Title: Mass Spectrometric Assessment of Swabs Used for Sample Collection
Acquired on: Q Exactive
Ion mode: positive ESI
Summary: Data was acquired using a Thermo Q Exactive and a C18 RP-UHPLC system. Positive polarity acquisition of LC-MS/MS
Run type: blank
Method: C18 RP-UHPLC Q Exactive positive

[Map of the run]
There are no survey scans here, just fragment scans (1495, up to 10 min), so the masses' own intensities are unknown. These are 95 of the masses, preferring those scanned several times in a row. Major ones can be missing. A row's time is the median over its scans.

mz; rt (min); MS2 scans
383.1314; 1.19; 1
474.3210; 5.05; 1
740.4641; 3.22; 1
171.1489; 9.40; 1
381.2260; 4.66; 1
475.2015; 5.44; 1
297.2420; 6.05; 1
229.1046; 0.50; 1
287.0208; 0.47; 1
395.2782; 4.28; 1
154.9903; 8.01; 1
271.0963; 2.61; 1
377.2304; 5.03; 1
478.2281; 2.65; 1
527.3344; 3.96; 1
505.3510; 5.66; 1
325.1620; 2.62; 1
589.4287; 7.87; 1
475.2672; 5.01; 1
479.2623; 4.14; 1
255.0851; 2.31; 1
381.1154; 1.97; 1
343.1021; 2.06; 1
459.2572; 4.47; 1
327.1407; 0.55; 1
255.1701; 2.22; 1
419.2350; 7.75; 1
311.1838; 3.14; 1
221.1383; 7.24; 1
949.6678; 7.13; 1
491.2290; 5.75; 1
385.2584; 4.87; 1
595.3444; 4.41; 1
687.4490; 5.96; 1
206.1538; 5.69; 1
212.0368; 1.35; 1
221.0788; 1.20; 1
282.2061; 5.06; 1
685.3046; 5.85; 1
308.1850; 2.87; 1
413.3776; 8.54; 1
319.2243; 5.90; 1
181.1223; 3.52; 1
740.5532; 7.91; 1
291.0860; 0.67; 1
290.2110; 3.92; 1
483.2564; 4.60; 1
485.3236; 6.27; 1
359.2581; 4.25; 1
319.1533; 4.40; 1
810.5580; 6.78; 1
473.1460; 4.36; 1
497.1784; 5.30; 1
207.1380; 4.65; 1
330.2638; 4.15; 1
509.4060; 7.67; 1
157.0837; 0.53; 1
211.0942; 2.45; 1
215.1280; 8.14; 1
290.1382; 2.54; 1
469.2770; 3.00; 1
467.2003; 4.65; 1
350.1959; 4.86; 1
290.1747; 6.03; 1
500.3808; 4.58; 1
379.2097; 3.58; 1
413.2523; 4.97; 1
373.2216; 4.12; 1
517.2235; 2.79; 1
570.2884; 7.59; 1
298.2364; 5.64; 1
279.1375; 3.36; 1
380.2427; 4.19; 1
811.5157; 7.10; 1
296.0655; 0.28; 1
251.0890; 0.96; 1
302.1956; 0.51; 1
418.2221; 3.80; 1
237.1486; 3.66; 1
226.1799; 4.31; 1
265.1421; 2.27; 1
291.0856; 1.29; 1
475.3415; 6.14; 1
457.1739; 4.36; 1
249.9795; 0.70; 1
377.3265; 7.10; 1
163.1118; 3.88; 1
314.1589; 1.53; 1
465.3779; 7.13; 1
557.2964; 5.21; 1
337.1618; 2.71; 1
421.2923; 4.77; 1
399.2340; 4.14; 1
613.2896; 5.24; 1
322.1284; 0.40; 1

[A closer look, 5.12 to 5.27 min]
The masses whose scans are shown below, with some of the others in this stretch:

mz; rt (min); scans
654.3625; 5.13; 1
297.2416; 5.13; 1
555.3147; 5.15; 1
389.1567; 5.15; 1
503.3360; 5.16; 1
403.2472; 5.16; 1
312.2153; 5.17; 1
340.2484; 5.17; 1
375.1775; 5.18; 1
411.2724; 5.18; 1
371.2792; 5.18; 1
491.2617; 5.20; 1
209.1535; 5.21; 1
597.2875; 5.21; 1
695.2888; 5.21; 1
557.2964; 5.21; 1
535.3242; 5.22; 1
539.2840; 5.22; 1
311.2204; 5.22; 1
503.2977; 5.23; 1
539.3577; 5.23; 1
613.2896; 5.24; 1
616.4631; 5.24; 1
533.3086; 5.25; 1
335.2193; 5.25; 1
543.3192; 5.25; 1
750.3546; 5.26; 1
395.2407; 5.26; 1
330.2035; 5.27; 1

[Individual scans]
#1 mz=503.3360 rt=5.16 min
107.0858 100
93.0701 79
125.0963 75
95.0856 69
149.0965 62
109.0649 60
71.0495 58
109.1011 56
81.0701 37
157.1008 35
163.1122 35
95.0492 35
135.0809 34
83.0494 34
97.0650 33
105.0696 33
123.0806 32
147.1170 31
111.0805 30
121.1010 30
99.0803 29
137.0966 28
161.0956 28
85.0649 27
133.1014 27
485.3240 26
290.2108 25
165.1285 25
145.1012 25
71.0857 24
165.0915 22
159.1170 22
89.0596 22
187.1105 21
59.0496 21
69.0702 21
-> Ion formula C30H47O6+; adduct and structure open. Estimated probability 0.99.
Annotated peaks:
- 59.0496 C3H7O+
- 69.0702 C5H9+
- 71.0495 C4H7O+
- 71.0857 C5H11+
- 81.0701 C6H9+
- 83.0494 C5H7O+
- 85.0649 C5H9O+
- 93.0701 C7H9+
- 95.0492 C6H7O+
- 95.0856 C7H11+
- 97.0650 C6H9O+
- 99.0803 C6H11O+
- 105.0696 C8H9+
- 107.0858 C8H11+
- 109.0649 C7H9O+
- 109.1011 C8H13+
- 111.0805 C7H11O+
- 121.1010 C9H13+
- 133.1014 C10H13+
- 135.0809 C9H11O+
- 137.0966 C9H13O+
- 145.1012 C11H13+
- 147.1170 C11H15+
- 149.0965 C10H13O+
- 157.1008 C12H13+
- 159.1170 C12H15+
- 161.0956 C11H13O+
- 163.1122 C11H15O+
- 165.0915 C10H13O2+

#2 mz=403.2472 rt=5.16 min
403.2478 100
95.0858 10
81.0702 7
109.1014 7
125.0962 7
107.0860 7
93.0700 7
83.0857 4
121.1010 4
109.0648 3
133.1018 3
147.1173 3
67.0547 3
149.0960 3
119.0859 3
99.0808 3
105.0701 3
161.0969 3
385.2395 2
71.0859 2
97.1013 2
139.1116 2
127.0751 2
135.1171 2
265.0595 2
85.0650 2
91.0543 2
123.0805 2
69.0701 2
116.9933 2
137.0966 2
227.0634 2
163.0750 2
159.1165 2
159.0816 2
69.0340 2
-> Ion formula probably C24H35O5+. Estimated probability 0.79.
Annotated peaks:
- 67.0547 C5H7+
- 69.0340 C4H5O+
- 69.0701 C5H9+
- 71.0859 C5H11+
- 81.0702 C6H9+
- 83.0857 C6H11+
- 85.0650 C5H9O+
- 91.0543 C7H7+
- 93.0700 C7H9+
- 95.0858 C7H11+
- 97.1013 C7H13+
- 99.0808 C6H11O+
- 105.0701 C8H9+
- 107.0860 C8H11+
- 109.0648 C7H9O+
- 109.1014 C8H13+
- 119.0859 C9H11+
- 121.1010 C9H13+
- 127.0751 C7H11O2+
- 133.1018 C10H13+
- 135.1171 C10H15+
- 137.0966 C9H13O+
- 139.1116 C9H15O+
- 147.1173 C11H15+
- 149.0960 C10H13O+
- 159.1165 C12H15+
- 161.0969 C11H13O+
- 163.0750 C10H11O2+
- 403.2478 C24H35O5+ (precursor)

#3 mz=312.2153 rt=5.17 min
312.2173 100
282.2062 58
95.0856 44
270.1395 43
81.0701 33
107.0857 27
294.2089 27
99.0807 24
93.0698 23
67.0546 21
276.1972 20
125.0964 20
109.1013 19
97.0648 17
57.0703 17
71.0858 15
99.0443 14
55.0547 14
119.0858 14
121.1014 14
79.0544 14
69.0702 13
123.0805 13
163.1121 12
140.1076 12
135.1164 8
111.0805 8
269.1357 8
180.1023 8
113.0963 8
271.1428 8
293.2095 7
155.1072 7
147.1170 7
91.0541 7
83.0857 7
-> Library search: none. No confident formula. Losses from the precursor: CH2O to 282.2062. Fragments with one fitting formula: 163.1121 C11H15O+, 147.1170 C11H15+, 135.1164 C10H15+, 121.1014 C9H13+, 119.0858 C9H11+, 113.0963 C7H13O+, 111.0805 C7H11O+, 109.1013 C8H13+, 107.0857 C8H11+, 99.0807 C6H11O+, 99.0443 C5H7O2+, 97.0648 C6H9O+, 95.0856 C7H11+, 93.0698 C7H9+, 91.0541 C7H7+, 83.0857 C6H11+, 81.0701 C6H9+, 79.0544 C6H7+, 71.0858 C5H11+, 69.0702 C5H9+, 67.0546 C5H7+, 57.0703 C4H9+, 55.0547 C4H7+.

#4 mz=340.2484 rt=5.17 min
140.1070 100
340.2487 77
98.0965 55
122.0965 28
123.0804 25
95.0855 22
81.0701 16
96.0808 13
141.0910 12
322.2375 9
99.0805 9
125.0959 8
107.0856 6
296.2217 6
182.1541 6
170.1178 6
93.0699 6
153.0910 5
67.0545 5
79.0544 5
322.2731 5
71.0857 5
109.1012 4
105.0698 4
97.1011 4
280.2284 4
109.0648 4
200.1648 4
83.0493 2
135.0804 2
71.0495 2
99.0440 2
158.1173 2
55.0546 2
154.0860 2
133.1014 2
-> Ion formula C19H34NO4+; adduct and structure open. Estimated probability 0.98.
Annotated peaks:
- 67.0545 C5H7+
- 71.0857 C5H11+
- 79.0544 C6H7+
- 81.0701 C6H9+
- 93.0699 C7H9+
- 95.0855 C7H11+
- 96.0808 C6H10N+
- 97.1011 C7H13+
- 98.0965 C6H12N+
- 99.0805 C6H11O+
- 105.0698 C8H9+
- 107.0856 C8H11+
- 109.1012 C8H13+
- 122.0965 C8H12N+
- 140.1070 C8H14NO+
- 141.0910 C8H13O2+
- 153.0910 C9H13O2+
- 170.1178 C9H16NO2+
- 182.1541 C11H20NO+
- 296.2217 C17H30NO3+ (loss of C2H4O)
- 322.2375 C19H32NO3+ (loss of H2O)
- 340.2487 C19H34NO4+ (precursor)

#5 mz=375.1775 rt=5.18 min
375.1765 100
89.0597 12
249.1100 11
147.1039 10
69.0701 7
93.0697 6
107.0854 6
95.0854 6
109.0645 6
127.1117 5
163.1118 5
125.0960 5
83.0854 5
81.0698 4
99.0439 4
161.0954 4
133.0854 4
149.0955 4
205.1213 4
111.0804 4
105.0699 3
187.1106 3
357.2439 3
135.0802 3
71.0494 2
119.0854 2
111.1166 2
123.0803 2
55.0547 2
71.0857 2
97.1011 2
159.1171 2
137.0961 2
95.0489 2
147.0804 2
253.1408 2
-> Ion formula probably C19H28NaO6+. A better scan would help confirm this. Estimated probability 0.82.
Annotated peaks:
- 55.0547 C4H7+
- 69.0701 C5H9+
- 71.0494 C4H7O+
- 71.0857 C5H11+
- 81.0698 C6H9+
- 83.0854 C6H11+
- 89.0597 C4H9O2+
- 93.0697 C7H9+
- 95.0489 C6H7O+
- 95.0854 C7H11+
- 97.1011 C7H13+
- 99.0439 C5H7O2+
- 105.0699 C8H9+
- 107.0854 C8H11+
- 109.0645 C7H9O+
- 111.0804 C7H11O+
- 111.1166 C8H15+
- 119.0854 C9H11+
- 127.1117 C8H15O+
- 133.0854 C6H13O3+
- 135.0802 C9H11O+
- 137.0961 C9H13O+
- 147.0804 C10H11O+
- 149.0955 C10H13O+
- 159.1171 C12H15+
- 161.0954 C11H13O+
- 163.1118 C11H15O+
- 249.1100 C12H18NaO4+
- 253.1408 C12H22NaO4+
- 375.1765 C19H28NaO6+ (precursor)

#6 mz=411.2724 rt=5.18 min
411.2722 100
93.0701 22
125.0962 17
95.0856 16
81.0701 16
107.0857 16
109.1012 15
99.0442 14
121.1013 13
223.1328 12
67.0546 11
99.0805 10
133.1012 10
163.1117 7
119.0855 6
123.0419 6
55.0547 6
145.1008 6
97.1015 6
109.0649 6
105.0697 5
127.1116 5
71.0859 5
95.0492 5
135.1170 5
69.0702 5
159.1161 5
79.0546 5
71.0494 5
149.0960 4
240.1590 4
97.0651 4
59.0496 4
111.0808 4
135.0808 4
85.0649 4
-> Ion C23H39O6+, likely [M+H]+ of C23H38O6; structure open. Estimated probability 0.78.
Annotated peaks:
- 55.0547 C4H7+
- 59.0496 C3H7O+
- 67.0546 C5H7+
- 69.0702 C5H9+
- 71.0494 C4H7O+
- 71.0859 C5H11+
- 79.0546 C6H7+
- 81.0701 C6H9+
- 85.0649 C5H9O+
- 93.0701 C7H9+
- 95.0492 C6H7O+
- 95.0856 C7H11+
- 97.0651 C6H9O+
- 97.1015 C7H13+
- 99.0442 C5H7O2+
- 99.0805 C6H11O+
- 105.0697 C8H9+
- 107.0857 C8H11+
- 109.0649 C7H9O+
- 109.1012 C8H13+
- 111.0808 C7H11O+
- 119.0855 C9H11+
- 121.1013 C9H13+
- 127.1116 C8H15O+
- 133.1012 C10H13+
- 135.0808 C9H11O+
- 135.1170 C10H15+
- 145.1008 C11H13+
- 149.0960 C10H13O+
- 159.1161 C12H15+
- 163.1117 C11H15O+
- 223.1328 C13H19O3+
- 411.2722 C23H39O6+ (precursor)

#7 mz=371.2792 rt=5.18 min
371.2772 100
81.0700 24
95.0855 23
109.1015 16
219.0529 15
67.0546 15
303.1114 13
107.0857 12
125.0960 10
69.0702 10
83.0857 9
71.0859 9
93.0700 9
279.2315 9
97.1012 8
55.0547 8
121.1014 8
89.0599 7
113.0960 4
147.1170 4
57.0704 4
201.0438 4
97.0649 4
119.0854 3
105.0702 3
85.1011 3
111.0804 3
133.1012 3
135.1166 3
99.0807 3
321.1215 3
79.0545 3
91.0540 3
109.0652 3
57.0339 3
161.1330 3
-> Ion formula C21H39O5+; adduct and structure open. A better scan would help confirm this. Estimated probability 0.93.
Annotated peaks:
- 55.0547 C4H7+
- 57.0339 C3H5O+
- 57.0704 C4H9+
- 67.0546 C5H7+
- 69.0702 C5H9+
- 71.0859 C5H11+
- 79.0545 C6H7+
- 81.0700 C6H9+
- 83.0857 C6H11+
- 85.1011 C6H13+
- 91.0540 C7H7+
- 93.0700 C7H9+
- 95.0855 C7H11+
- 97.0649 C6H9O+
- 97.1012 C7H13+
- 99.0807 C6H11O+
- 105.0702 C8H9+
- 107.0857 C8H11+
- 109.0652 C7H9O+
- 109.1015 C8H13+
- 111.0804 C7H11O+
- 113.0960 C7H13O+
- 119.0854 C9H11+
- 121.1014 C9H13+
- 133.1012 C10H13+
- 135.1166 C10H15+
- 147.1170 C11H15+
- 161.1330 C12H17+
- 279.2315 C18H31O2+ (loss of C3H8O3)
- 371.2772 C21H39O5+ (precursor)

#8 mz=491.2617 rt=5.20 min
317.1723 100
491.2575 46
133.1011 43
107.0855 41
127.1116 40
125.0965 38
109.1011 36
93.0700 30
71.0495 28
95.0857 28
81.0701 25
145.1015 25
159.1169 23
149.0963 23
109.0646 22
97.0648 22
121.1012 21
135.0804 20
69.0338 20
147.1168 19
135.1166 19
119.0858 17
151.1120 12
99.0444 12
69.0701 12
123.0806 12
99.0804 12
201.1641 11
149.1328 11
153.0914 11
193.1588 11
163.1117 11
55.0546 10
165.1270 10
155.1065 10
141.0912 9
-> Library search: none. Formula candidates: C25H40NaO8+, score 0.23. Fragments with one fitting formula: 163.1117 C11H15O+, 159.1169 C12H15+, 155.1065 C9H15O2+, 153.0914 C9H13O2+, 151.1120 C10H15O+, 149.1328 C11H17+, 149.0963 C10H13O+, 147.1168 C11H15+, 145.1015 C11H13+, 141.0912 C8H13O2+, 135.1166 C10H15+, 135.0804 C9H11O+, 133.1011 C10H13+, 127.1116 C8H15O+, 121.1012 C9H13+, 119.0858 C9H11+, 109.1011 C8H13+, 109.0646 C7H9O+, 107.0855 C8H11+, 99.0804 C6H11O+, 99.0444 C5H7O2+, 97.0648 C6H9O+, 95.0857 C7H11+, 93.0700 C7H9+, 81.0701 C6H9+, 71.0495 C4H7O+, 69.0701 C5H9+, 69.0338 C4H5O+, 55.0546 C4H7+.

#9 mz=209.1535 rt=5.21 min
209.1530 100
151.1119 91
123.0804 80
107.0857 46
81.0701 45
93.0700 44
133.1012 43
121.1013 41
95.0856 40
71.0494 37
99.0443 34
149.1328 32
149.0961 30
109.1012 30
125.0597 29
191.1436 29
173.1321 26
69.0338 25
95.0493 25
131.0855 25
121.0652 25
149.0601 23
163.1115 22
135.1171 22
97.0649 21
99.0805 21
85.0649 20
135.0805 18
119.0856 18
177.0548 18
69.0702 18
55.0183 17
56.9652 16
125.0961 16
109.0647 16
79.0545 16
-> Ion formula C13H21O2+; adduct and structure open. Estimated probability 1.00.
Annotated peaks:
- 55.0183 C3H3O+
- 69.0338 C4H5O+
- 69.0702 C5H9+
- 71.0494 C4H7O+
- 79.0545 C6H7+
- 81.0701 C6H9+
- 85.0649 C5H9O+
- 93.0700 C7H9+
- 95.0493 C6H7O+
- 95.0856 C7H11+
- 97.0649 C6H9O+
- 99.0443 C5H7O2+
- 99.0805 C6H11O+
- 107.0857 C8H11+
- 109.0647 C7H9O+
- 109.1012 C8H13+
- 119.0856 C9H11+ (loss of C4H10O2)
- 121.0652 C8H9O+ (loss of C5H12O)
- 121.1013 C9H13+ (loss of C4H8O2)
- 125.0597 C7H9O2+ (loss of C6H12)
- 131.0855 C10H11+
- 133.1012 C10H13+ (loss of C3H8O2)
- 135.0805 C9H11O+ (loss of C4H10O)
- 135.1171 C10H15+ (loss of C3H6O2)
- 149.0961 C10H13O+ (loss of C3H8O)
- 149.1328 C11H17+ (loss of C2H4O2)
- 151.1119 C10H15O+ (loss of C3H6O)
- 163.1115 C11H15O+ (loss of C2H6O)
- 173.1321 C13H17+ (loss of 2 H2O)
- 191.1436 C13H19O+ (loss of H2O)
- 209.1530 C13H21O2+ (precursor)

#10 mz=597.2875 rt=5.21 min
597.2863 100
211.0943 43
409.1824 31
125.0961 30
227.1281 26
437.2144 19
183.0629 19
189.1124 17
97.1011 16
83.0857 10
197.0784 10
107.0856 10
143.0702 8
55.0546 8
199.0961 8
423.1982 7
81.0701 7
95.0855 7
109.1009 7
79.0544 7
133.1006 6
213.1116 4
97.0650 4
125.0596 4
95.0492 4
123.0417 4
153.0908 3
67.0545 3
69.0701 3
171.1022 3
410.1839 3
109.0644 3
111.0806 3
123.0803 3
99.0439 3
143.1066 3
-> Ion formula probably C28H46NaO12+.
Annotated peaks:
- 55.0546 C4H7+
- 67.0545 C5H7+
- 69.0701 C5H9+
- 79.0544 C6H7+
- 81.0701 C6H9+
- 83.0857 C6H11+
- 95.0492 C6H7O+
- 95.0855 C7H11+
- 97.0650 C6H9O+
- 97.1011 C7H13+
- 99.0439 C5H7O2+
- 107.0856 C8H11+
- 109.0644 C7H9O+
- 109.1009 C8H13+
- 111.0806 C7H11O+
- 123.0417 C5H8NaO2+
- 125.0596 C7H9O2+
- 133.1006 C10H13+
- 143.0702 C7H11O3+
- 143.1066 C8H15O2+
- 153.0908 C9H13O2+
- 171.1022 C9H15O3+
- 183.0629 C7H12NaO4+
- 189.1124 C9H17O4+
- 197.0784 C8H14NaO4+
- 199.0961 C10H15O4+
- 211.0943 C9H16NaO4+
- 213.1116 C11H17O4+
- 227.1281 C12H19O4+
- 409.1824 C19H30NaO8+
- 423.1982 C20H32NaO8+
- 437.2144 C21H34NaO8+
- 597.2863 C28H46NaO12+ (precursor)

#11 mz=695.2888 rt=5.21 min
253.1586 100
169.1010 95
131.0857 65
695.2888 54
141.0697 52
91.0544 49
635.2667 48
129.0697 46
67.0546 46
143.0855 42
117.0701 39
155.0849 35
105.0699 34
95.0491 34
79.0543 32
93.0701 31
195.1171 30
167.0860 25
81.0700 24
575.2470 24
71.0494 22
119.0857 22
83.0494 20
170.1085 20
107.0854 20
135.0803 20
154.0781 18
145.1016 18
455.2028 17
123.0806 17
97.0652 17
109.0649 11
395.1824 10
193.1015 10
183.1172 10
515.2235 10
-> Ion formula probably C32H48NaO15+. Another ion of the same compound would help confirm this. Estimated probability 0.69.
Annotated peaks:
- 67.0546 C5H7+
- 71.0494 C4H7O+
- 79.0543 C6H7+
- 81.0700 C6H9+
- 83.0494 C5H7O+
- 91.0544 C7H7+
- 93.0701 C7H9+
- 95.0491 C6H7O+
- 97.0652 C6H9O+
- 105.0699 C8H9+
- 107.0854 C8H11+
- 109.0649 C7H9O+
- 117.0701 C9H9+
- 119.0857 C9H11+
- 129.0697 C10H9+
- 131.0857 C10H11+
- 135.0803 C9H11O+
- 141.0697 C11H9+
- 143.0855 C11H11+
- 145.1016 C11H13+
- 154.0781 C12H10+•
- 155.0849 C12H11+
- 167.0860 C13H11+
- 169.1010 C13H13+
- 170.1085 C13H14+•
- 183.1172 C14H15+
- 193.1015 C15H13+
- 195.1171 C15H15+
- 253.1586 C18H21O+
- 395.1824 C22H28NaO5+
- 455.2028 C24H32NaO7+
- 515.2235 C26H36NaO9+
- 635.2667 C30H44NaO13+ (loss of C2H4O2)
- 695.2888 C32H48NaO15+ (precursor)

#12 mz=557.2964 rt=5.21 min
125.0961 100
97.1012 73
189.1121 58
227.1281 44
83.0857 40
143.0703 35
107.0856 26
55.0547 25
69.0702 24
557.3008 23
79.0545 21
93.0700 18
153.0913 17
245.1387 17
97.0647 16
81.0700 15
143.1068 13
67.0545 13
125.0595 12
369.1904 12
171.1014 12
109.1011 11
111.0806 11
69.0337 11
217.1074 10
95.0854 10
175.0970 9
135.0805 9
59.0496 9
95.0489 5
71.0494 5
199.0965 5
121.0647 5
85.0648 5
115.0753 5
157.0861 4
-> Ion formula C28H45O11+; adduct and structure open. Estimated probability 0.95.
Annotated peaks:
- 55.0547 C4H7+
- 59.0496 C3H7O+
- 67.0545 C5H7+
- 69.0337 C4H5O+
- 69.0702 C5H9+
- 71.0494 C4H7O+
- 79.0545 C6H7+
- 81.0700 C6H9+
- 83.0857 C6H11+
- 85.0648 C5H9O+
- 93.0700 C7H9+
- 95.0489 C6H7O+
- 95.0854 C7H11+
- 97.0647 C6H9O+
- 97.1012 C7H13+
- 107.0856 C8H11+
- 109.1011 C8H13+
- 111.0806 C7H11O+
- 115.0753 C6H11O2+
- 121.0647 C8H9O+
- 125.0595 C7H9O2+
- 135.0805 C9H11O+
- 143.0703 C7H11O3+
- 143.1068 C8H15O2+
- 153.0913 C9H13O2+
- 157.0861 C8H13O3+
- 171.1014 C9H15O3+
- 175.0970 C8H15O4+
- 189.1121 C9H17O4+
- 199.0965 C10H15O4+
- 217.1074 C10H17O5+
- 227.1281 C12H19O4+
- 245.1387 C12H21O5+
- 369.1904 C19H29O7+
- 557.3008 C28H45O11+ (precursor)

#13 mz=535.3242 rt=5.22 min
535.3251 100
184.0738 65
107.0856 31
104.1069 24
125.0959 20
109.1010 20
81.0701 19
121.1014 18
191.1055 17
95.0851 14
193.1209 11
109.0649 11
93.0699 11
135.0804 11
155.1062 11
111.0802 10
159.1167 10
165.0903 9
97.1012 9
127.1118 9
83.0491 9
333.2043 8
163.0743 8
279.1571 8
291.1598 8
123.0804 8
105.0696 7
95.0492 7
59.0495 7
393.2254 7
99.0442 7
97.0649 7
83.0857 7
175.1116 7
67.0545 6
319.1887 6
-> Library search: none. No confident formula. Fragments with one fitting formula: 159.1167 C12H15+, 135.0804 C9H11O+, 127.1118 C8H15O+, 121.1014 C9H13+, 111.0802 C7H11O+, 109.1010 C8H13+, 109.0649 C7H9O+, 107.0856 C8H11+, 105.0696 C8H9+, 104.1069 C5H14NO+, 99.0442 C5H7O2+, 97.1012 C7H13+, 97.0649 C6H9O+, 95.0851 C7H11+, 95.0492 C6H7O+, 93.0699 C7H9+, 83.0857 C6H11+, 83.0491 C5H7O+, 81.0701 C6H9+, 67.0545 C5H7+, 59.0495 C3H7O+. Often a marker: 104.1069 (choline); isomers are possible.

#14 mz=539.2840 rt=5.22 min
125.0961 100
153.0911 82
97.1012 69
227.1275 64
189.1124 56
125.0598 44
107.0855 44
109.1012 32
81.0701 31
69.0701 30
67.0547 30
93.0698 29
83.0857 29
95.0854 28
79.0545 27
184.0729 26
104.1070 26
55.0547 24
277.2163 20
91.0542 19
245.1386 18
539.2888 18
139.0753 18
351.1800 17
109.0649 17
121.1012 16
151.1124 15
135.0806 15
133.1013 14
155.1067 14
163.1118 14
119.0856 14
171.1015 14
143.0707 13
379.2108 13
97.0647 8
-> Ion formula C28H43O10+; adduct and structure open. Estimated probability 0.93.
Annotated peaks:
- 55.0547 C4H7+
- 67.0547 C5H7+
- 69.0701 C5H9+
- 79.0545 C6H7+
- 81.0701 C6H9+
- 83.0857 C6H11+
- 91.0542 C7H7+
- 93.0698 C7H9+
- 95.0854 C7H11+
- 97.0647 C6H9O+
- 97.1012 C7H13+
- 107.0855 C8H11+
- 109.0649 C7H9O+
- 109.1012 C8H13+
- 119.0856 C9H11+
- 121.1012 C9H13+
- 125.0598 C7H9O2+
- 133.1013 C10H13+
- 135.0806 C9H11O+
- 139.0753 C8H11O2+
- 143.0707 C7H11O3+
- 151.1124 C10H15O+
- 153.0911 C9H13O2+
- 155.1067 C9H15O2+
- 163.1118 C11H15O+
- 171.1015 C9H15O3+
- 189.1124 C9H17O4+
- 227.1275 C12H19O4+
- 245.1386 C12H21O5+
- 277.2163 C18H29O2+
- 351.1800 C19H27O6+
- 379.2108 C21H31O6+
- 539.2888 C28H43O10+ (precursor)

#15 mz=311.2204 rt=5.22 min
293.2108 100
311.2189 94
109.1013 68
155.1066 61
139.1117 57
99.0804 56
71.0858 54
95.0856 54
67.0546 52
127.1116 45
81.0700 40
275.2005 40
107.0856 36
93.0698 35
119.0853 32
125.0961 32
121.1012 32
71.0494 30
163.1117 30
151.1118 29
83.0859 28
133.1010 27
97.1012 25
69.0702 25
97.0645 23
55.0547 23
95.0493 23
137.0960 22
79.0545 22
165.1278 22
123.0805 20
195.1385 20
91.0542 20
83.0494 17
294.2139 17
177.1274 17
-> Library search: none. No confident formula. Losses from the precursor: H2O to 293.2108, 2 H2O to 275.2005. Fragments with one fitting formula: 165.1278 C11H17O+, 163.1117 C11H15O+, 155.1066 C9H15O2+, 151.1118 C10H15O+, 139.1117 C9H15O+, 137.0960 C9H13O+, 133.1010 C10H13+, 127.1116 C8H15O+, 121.1012 C9H13+, 119.0853 C9H11+, 109.1013 C8H13+, 107.0856 C8H11+, 99.0804 C6H11O+, 97.1012 C7H13+, 95.0856 C7H11+, 95.0493 C6H7O+, 93.0698 C7H9+, 91.0542 C7H7+, 83.0859 C6H11+, 83.0494 C5H7O+, 81.0700 C6H9+, 79.0545 C6H7+, 71.0858 C5H11+, 71.0494 C4H7O+, 69.0702 C5H9+, 67.0546 C5H7+, 55.0547 C4H7+. Often a marker: 91.0542 (benzyl or tropylium); isomers are possible.

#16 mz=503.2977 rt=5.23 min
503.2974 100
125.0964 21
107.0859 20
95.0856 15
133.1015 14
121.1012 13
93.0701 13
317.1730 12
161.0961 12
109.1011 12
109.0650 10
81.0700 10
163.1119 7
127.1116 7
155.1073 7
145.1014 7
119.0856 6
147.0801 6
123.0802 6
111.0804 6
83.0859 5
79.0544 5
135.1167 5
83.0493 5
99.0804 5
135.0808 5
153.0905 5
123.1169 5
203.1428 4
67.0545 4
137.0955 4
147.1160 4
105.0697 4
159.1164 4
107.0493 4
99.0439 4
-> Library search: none. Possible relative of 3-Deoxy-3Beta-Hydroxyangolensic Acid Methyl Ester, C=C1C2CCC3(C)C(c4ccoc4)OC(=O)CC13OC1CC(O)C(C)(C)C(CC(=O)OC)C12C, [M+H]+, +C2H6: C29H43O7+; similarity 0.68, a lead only. Formula candidates: C27H44NaO7+, score 0.29. Fragments with one fitting formula: 163.1119 C11H15O+, 159.1164 C12H15+, 155.1073 C9H15O2+, 145.1014 C11H13+, 135.1167 C10H15+, 135.0808 C9H11O+, 133.1015 C10H13+, 127.1116 C8H15O+, 123.1169 C9H15+, 121.1012 C9H13+, 119.0856 C9H11+, 111.0804 C7H11O+, 109.1011 C8H13+, 109.0650 C7H9O+, 107.0859 C8H11+, 107.0493 C7H7O+, 105.0697 C8H9+, 99.0804 C6H11O+, 99.0439 C5H7O2+, 95.0856 C7H11+, 93.0701 C7H9+, 83.0859 C6H11+, 83.0493 C5H7O+, 81.0700 C6H9+, 79.0544 C6H7+, 67.0545 C5H7+.

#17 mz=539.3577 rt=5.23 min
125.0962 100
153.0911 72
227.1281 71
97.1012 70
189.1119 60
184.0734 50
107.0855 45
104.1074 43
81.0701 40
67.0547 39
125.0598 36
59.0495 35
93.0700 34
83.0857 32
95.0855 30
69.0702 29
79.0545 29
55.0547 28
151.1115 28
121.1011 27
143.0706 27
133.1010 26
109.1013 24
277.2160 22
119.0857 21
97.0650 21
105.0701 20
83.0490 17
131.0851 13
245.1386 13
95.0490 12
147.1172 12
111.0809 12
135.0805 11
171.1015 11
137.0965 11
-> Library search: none. No confident formula. Fragments with one fitting formula: 171.1015 C9H15O3+, 151.1115 C10H15O+, 147.1172 C11H15+, 143.0706 C7H11O3+, 137.0965 C9H13O+, 135.0805 C9H11O+, 133.1010 C10H13+, 131.0851 C10H11+, 125.0598 C7H9O2+, 121.1011 C9H13+, 119.0857 C9H11+, 111.0809 C7H11O+, 109.1013 C8H13+, 107.0855 C8H11+, 105.0701 C8H9+, 104.1074 C5H14NO+, 97.1012 C7H13+, 97.0650 C6H9O+, 95.0855 C7H11+, 95.0490 C6H7O+, 93.0700 C7H9+, 83.0857 C6H11+, 83.0490 C5H7O+, 81.0701 C6H9+, 79.0545 C6H7+, 69.0702 C5H9+, 67.0547 C5H7+, 59.0495 C3H7O+, 55.0547 C4H7+. Often a marker: 104.1074 (choline); isomers are possible.

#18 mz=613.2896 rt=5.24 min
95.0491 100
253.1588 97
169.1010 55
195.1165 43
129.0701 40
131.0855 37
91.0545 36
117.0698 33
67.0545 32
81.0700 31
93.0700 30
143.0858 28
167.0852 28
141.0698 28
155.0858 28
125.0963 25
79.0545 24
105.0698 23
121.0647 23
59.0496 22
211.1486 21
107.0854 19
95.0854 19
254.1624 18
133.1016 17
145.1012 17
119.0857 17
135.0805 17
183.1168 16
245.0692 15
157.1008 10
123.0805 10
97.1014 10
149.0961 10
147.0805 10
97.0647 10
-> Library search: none. Formula candidates: C36H41N2O7+, score 0.12. Fragments with one fitting formula: 169.1010 C13H13+, 157.1008 C12H13+, 155.0858 C12H11+, 149.0961 C10H13O+, 145.1012 C11H13+, 143.0858 C11H11+, 141.0698 C11H9+, 135.0805 C9H11O+, 133.1016 C10H13+, 131.0855 C10H11+, 129.0701 C10H9+, 121.0647 C8H9O+, 119.0857 C9H11+, 117.0698 C9H9+, 107.0854 C8H11+, 105.0698 C8H9+, 97.1014 C7H13+, 97.0647 C6H9O+, 95.0854 C7H11+, 95.0491 C6H7O+, 93.0700 C7H9+, 91.0545 C7H7+, 81.0700 C6H9+, 79.0545 C6H7+, 67.0545 C5H7+, 59.0496 C3H7O+. Often a marker: 91.0545 (benzyl or tropylium); isomers are possible.

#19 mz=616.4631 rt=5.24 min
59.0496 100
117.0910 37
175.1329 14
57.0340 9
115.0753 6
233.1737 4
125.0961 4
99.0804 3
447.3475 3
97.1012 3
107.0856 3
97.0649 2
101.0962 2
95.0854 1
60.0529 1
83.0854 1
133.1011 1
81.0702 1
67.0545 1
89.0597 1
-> [M+NH4]+ of C30H62O11, probably PPG (10), CC(O)COC(C)COC(C)COC(C)COC(C)COC(C)COC(C)COC(C)COC(C)COC(C)CO. Estimated probability 0.81.
Candidates for C30H62O11 [M+NH4]+, with the chance of each:
- 81% PPG (10), CC(O)COC(C)COC(C)COC(C)COC(C)COC(C)COC(C)COC(C)COC(C)COC(C)CO
- 6% CC(O)COC(C)COC(C)COC(C)COC(C)COCC(C)OCC(C)OCC(C)OCC(C)OCC(C)O
- 13% other
Annotated peaks:
- 57.0340 C3H5O+
- 59.0496 C3H7O+
- 115.0753 C6H11O2+
- 117.0910 C6H13O2+
- 175.1329 C9H19O3+

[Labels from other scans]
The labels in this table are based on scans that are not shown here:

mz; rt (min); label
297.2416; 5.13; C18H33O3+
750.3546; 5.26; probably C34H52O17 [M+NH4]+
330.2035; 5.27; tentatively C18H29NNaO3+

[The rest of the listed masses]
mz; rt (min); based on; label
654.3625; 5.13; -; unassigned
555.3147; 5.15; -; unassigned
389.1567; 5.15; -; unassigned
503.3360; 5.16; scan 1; C30H47O6+
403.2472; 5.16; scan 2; tentatively C24H35O5+
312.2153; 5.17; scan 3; unassigned
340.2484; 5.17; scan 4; C19H34NO4+
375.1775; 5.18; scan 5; tentatively C19H28NaO6+
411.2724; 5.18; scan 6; probably C23H38O6 [M+H]+
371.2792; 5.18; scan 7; probably C21H39O5+
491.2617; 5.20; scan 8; unassigned
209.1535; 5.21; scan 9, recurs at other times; C13H21O2+ (perhaps background, or a peak's tail)
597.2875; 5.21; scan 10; tentatively C28H46NaO12+
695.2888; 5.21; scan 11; tentatively C32H48NaO15+
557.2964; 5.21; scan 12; C28H45O11+
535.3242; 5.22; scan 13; unassigned
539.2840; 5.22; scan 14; C28H43O10+
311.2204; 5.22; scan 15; unassigned
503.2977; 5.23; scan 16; unassigned
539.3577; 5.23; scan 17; unassigned
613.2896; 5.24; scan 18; unassigned
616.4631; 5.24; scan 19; likely PPG (10), C30H62O11 [M+NH4]+, usually a lab contaminant
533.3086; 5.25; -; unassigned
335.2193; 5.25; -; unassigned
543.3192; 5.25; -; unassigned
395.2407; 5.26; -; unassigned